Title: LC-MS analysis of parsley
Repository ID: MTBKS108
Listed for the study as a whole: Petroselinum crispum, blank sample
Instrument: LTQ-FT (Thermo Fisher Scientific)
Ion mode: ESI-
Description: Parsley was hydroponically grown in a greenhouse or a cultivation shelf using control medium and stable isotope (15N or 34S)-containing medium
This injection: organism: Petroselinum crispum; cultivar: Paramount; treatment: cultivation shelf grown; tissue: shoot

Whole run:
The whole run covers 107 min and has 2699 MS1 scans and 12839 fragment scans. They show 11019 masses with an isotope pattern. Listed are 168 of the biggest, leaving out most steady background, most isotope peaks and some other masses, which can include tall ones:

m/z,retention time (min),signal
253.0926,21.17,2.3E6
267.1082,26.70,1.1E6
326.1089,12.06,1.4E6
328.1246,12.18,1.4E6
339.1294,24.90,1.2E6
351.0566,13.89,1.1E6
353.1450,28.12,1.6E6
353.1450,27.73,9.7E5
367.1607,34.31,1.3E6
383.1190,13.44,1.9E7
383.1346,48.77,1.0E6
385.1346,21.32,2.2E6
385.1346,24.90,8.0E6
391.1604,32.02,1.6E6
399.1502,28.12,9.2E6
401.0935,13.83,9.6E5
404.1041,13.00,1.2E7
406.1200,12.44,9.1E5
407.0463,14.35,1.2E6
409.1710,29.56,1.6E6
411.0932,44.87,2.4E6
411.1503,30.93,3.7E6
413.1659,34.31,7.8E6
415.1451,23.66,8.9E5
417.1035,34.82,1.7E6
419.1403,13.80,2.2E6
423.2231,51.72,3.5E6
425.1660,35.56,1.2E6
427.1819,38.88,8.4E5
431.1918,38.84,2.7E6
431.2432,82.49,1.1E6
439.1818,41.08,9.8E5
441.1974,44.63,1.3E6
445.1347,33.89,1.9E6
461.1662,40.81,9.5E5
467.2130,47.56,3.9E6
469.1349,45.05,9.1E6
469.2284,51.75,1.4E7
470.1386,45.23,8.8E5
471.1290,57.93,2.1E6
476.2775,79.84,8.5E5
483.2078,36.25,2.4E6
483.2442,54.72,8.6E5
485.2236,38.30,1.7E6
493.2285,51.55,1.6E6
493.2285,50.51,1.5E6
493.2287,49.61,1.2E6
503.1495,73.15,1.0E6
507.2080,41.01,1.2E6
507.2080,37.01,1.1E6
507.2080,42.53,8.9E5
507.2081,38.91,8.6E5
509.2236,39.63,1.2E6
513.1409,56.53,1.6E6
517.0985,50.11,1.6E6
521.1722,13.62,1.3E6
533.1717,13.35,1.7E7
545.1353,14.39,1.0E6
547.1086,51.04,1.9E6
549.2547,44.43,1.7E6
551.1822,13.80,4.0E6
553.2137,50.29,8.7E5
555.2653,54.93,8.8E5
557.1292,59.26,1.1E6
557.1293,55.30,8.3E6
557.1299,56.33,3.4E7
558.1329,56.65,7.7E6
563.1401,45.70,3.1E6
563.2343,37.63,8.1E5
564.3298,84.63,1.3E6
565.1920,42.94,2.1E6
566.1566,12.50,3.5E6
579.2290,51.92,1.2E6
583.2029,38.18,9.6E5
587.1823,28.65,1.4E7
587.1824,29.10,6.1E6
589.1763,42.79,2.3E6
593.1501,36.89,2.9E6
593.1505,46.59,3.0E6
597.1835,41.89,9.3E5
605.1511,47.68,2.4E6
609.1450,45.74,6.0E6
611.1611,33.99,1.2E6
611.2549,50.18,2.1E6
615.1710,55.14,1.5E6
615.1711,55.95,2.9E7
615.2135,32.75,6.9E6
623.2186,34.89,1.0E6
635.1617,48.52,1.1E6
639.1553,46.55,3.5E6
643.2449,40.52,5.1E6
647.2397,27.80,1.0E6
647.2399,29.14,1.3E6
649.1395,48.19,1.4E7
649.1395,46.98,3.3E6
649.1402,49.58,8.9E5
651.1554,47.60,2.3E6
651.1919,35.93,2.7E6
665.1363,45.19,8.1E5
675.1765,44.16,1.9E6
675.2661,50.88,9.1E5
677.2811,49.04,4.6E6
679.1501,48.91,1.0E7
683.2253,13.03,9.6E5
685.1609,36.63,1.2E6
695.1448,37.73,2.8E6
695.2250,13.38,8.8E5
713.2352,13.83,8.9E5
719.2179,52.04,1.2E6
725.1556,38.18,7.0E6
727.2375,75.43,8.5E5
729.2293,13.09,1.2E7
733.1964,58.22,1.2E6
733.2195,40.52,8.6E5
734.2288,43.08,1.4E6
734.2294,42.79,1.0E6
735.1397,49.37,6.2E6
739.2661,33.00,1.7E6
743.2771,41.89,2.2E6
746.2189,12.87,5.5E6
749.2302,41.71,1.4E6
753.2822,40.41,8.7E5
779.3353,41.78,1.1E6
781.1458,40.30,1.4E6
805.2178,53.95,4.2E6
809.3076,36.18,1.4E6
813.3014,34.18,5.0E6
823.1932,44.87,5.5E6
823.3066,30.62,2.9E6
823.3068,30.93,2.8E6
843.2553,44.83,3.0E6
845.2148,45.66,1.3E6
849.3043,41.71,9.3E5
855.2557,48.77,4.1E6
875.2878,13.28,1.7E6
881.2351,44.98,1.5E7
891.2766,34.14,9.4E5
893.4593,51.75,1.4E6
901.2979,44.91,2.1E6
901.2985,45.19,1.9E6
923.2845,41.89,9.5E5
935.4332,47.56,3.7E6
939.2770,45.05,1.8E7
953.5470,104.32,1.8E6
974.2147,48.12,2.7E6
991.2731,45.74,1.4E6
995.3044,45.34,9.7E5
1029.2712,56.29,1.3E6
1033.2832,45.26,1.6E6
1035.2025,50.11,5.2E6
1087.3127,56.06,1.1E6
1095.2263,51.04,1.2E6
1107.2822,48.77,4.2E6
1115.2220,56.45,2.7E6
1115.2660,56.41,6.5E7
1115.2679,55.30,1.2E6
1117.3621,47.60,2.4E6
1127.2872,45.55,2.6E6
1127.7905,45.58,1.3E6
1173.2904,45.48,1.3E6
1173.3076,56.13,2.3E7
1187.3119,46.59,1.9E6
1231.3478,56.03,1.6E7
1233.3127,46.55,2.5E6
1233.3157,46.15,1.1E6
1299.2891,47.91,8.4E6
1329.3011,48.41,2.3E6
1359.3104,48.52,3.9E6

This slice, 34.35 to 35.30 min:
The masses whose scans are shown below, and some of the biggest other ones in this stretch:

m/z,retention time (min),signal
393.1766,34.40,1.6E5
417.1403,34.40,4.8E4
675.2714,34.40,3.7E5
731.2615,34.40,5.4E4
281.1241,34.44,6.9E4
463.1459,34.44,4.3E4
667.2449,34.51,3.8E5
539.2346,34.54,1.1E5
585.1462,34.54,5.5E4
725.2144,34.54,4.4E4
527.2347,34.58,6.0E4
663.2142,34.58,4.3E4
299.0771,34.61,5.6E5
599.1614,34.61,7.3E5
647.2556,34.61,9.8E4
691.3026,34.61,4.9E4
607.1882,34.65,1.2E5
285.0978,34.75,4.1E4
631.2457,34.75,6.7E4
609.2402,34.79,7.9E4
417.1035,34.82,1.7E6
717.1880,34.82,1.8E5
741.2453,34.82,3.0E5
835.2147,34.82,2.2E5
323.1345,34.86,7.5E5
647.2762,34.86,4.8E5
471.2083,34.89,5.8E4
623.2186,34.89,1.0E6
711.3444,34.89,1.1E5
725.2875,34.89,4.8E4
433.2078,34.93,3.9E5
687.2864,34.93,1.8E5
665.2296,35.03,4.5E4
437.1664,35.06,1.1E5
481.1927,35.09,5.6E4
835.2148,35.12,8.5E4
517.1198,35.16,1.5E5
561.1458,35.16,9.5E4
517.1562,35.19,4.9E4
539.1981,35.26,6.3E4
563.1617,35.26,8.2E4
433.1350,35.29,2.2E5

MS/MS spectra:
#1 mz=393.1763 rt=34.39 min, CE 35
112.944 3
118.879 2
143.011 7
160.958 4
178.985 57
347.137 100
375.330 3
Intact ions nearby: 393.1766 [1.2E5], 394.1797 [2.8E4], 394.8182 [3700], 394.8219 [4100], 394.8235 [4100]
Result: The ion is C17H29O10-. This scan alone may not settle the call.

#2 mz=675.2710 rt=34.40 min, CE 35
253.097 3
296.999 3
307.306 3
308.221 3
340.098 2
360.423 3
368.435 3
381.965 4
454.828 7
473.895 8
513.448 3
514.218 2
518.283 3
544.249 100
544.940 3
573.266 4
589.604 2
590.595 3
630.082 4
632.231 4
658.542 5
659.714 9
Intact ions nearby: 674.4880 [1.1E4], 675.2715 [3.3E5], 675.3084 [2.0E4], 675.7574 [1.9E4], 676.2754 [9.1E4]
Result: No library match. Tentative formulas, best first: C34H41F2N2O10-, score 0.86; C40H39N2O8-, score 0.14. The first would be C34H42F2N2O10 as [M-H]-.

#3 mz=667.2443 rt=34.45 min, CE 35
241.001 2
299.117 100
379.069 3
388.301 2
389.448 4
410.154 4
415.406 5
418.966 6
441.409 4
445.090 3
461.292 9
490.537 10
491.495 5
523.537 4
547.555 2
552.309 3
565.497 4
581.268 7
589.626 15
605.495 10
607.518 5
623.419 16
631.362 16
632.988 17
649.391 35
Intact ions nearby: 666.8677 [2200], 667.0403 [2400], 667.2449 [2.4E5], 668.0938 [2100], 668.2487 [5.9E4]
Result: Ion formula probably C28H43O18-. Some main peaks are unassigned, so the spectrum may be mixed.

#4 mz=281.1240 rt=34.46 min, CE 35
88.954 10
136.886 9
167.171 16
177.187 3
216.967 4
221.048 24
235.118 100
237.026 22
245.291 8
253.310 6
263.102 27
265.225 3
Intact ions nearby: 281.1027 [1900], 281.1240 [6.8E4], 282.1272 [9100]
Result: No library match. Tentative formulas, best first: C11H21O8-, score 0.53. Losses from the precursor: CH2O2 to 235.118.

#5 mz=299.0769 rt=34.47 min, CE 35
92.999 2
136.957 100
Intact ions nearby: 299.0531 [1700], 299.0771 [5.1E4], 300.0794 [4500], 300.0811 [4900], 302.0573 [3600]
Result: Ion formula probably C13H15O8-. Possibly formed in the source. Some main peaks are unassigned, so the spectrum may be mixed.

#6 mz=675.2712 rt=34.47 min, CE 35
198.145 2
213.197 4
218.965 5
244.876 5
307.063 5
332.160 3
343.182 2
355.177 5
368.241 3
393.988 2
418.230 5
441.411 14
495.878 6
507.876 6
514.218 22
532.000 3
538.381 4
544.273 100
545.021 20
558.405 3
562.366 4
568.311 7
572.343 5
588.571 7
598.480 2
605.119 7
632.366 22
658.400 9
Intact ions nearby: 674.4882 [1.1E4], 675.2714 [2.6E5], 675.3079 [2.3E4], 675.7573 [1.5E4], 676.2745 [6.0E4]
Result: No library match. Tentative formulas, best first: C40H39N2O8-, score 0.12.

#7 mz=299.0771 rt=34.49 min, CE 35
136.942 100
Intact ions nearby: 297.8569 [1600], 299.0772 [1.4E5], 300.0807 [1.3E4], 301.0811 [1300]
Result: Ion formula probably C13H15O8-. Possibly formed in the source. Some main peaks are unassigned, so the spectrum may be mixed.

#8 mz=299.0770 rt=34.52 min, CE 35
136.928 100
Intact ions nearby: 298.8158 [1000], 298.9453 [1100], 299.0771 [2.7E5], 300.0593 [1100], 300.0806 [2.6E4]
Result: Ion formula probably C13H15O8-. Possibly formed in the source. Some main peaks are unassigned, so the spectrum may be mixed.

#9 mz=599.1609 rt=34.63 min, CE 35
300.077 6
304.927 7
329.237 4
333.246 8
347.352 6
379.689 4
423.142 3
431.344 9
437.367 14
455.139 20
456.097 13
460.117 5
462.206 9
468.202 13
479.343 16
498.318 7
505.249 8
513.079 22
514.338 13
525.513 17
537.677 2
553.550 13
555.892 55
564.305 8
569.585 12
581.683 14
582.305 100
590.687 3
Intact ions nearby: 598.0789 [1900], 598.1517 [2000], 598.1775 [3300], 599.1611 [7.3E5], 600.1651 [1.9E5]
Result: Ion formula probably C26H31O16-. This scan alone may not settle the call. Some main peaks are unassigned, so the spectrum may be mixed.

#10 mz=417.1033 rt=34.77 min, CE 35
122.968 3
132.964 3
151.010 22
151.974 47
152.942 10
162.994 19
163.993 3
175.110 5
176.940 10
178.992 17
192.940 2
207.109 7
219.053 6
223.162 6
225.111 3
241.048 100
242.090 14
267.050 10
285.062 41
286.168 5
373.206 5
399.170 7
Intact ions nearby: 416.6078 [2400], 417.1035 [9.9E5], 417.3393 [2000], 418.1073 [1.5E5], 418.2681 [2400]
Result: The ion is C17H21O12-. This scan alone may not settle the call. Some main peaks are unassigned, so the spectrum may be mixed.

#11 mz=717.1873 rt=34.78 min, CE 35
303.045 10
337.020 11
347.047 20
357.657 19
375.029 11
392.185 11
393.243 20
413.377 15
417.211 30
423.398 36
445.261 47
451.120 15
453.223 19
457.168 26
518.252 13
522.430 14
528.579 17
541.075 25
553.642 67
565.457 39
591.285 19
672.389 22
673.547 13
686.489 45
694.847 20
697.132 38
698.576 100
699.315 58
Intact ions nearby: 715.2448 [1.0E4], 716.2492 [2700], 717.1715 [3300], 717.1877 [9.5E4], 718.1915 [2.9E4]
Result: Ion formula probably C30H37O20-. Some main peaks are unassigned, so the spectrum may be mixed.

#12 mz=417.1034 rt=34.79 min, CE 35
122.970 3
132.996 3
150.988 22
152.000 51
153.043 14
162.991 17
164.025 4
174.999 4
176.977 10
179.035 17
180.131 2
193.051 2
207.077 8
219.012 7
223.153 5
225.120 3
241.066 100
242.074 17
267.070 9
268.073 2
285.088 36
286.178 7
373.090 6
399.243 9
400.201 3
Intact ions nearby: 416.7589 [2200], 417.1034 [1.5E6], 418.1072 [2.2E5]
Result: The ion is C17H21O12-. This scan alone may not settle the call. Some main peaks are unassigned, so the spectrum may be mixed.

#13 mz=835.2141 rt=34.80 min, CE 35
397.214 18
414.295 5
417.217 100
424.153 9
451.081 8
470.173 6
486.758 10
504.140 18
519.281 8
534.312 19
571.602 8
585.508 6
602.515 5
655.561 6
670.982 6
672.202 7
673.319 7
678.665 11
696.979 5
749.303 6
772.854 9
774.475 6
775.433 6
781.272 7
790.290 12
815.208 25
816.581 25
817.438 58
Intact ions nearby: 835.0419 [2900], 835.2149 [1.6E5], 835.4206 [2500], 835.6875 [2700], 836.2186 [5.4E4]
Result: The ion is C34H43O24-. Another ion of the same compound would help confirm this. Some main peaks are unassigned, so the spectrum may be mixed.

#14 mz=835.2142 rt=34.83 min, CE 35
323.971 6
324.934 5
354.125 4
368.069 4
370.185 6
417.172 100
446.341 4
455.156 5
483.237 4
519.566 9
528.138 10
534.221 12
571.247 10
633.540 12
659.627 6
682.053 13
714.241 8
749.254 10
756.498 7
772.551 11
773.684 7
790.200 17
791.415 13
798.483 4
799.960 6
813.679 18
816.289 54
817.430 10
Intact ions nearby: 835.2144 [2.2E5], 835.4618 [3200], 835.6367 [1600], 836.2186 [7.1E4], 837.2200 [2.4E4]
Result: The ion is C34H43O24-. Another ion of the same compound would help confirm this. Some main peaks are unassigned, so the spectrum may be mixed.

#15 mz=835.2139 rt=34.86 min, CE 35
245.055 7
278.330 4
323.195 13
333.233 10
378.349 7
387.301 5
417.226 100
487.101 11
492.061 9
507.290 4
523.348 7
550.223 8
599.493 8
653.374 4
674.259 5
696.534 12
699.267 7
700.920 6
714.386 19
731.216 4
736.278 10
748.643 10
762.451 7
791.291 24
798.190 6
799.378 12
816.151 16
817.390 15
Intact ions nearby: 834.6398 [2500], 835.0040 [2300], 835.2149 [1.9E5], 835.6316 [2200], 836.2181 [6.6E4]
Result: The ion is C34H43O24-. Another ion of the same compound would help confirm this. Some main peaks are unassigned, so the spectrum may be mixed.

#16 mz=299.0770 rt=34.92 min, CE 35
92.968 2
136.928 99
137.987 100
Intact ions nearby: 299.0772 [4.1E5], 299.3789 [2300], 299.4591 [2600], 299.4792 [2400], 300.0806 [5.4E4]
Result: The ion is C13H15O8-. This scan alone may not settle the call. Some main peaks are unassigned, so the spectrum may be mixed.

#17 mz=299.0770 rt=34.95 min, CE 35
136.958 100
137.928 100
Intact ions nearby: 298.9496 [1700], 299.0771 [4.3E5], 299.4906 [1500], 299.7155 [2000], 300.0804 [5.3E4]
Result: The ion is C13H15O8-. This scan alone may not settle the call. Some main peaks are unassigned, so the spectrum may be mixed.

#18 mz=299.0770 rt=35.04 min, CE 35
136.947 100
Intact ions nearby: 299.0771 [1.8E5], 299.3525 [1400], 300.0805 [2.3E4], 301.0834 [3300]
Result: The ion is C13H15O8-. This scan alone may not settle the call. Some main peaks are unassigned, so the spectrum may be mixed.

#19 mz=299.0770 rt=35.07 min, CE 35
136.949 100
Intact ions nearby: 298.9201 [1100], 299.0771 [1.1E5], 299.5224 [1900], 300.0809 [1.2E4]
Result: The ion is C13H15O8-. This scan alone may not settle the call. Some main peaks are unassigned, so the spectrum may be mixed.

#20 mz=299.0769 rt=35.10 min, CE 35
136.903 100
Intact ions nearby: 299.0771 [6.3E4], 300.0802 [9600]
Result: The ion is C13H15O8-. This scan alone may not settle the call. Some main peaks are unassigned, so the spectrum may be mixed.

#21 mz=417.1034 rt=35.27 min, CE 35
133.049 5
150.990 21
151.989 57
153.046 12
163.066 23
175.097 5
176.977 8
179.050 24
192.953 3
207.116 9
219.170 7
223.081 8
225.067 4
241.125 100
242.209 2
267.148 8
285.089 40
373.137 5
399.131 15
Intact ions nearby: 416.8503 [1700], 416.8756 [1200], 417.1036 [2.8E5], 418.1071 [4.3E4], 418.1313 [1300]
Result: The ion is C17H21O12-. This scan alone may not settle the call. Some main peaks are unassigned, so the spectrum may be mixed.

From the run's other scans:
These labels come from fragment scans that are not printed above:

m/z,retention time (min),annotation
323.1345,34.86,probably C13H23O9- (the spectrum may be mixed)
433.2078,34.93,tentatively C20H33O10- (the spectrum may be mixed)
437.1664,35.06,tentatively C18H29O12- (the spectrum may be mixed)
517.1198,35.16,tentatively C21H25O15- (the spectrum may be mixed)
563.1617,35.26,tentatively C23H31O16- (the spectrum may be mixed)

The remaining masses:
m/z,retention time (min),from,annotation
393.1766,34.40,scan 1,probably C17H29O10-
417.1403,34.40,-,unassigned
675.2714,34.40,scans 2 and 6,unassigned
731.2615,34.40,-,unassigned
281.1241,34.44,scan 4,unassigned
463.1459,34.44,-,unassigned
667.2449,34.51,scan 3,tentatively C28H43O18- (the spectrum may be mixed)
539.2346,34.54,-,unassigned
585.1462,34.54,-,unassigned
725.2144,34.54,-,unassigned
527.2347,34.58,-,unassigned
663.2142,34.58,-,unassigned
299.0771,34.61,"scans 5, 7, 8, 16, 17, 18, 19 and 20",tentatively C13H15O8- (the spectrum may be mixed)
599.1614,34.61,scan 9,tentatively C26H31O16- (the spectrum may be mixed)
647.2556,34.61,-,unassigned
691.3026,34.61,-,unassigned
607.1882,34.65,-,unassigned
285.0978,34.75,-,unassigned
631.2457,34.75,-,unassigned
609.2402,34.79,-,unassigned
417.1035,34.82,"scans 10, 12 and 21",probably C17H21O12- (the spectrum may be mixed)
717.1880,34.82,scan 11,tentatively C30H37O20- (the spectrum may be mixed)
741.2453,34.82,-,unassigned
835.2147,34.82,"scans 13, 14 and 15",probably C34H43O24- (the spectrum may be mixed)
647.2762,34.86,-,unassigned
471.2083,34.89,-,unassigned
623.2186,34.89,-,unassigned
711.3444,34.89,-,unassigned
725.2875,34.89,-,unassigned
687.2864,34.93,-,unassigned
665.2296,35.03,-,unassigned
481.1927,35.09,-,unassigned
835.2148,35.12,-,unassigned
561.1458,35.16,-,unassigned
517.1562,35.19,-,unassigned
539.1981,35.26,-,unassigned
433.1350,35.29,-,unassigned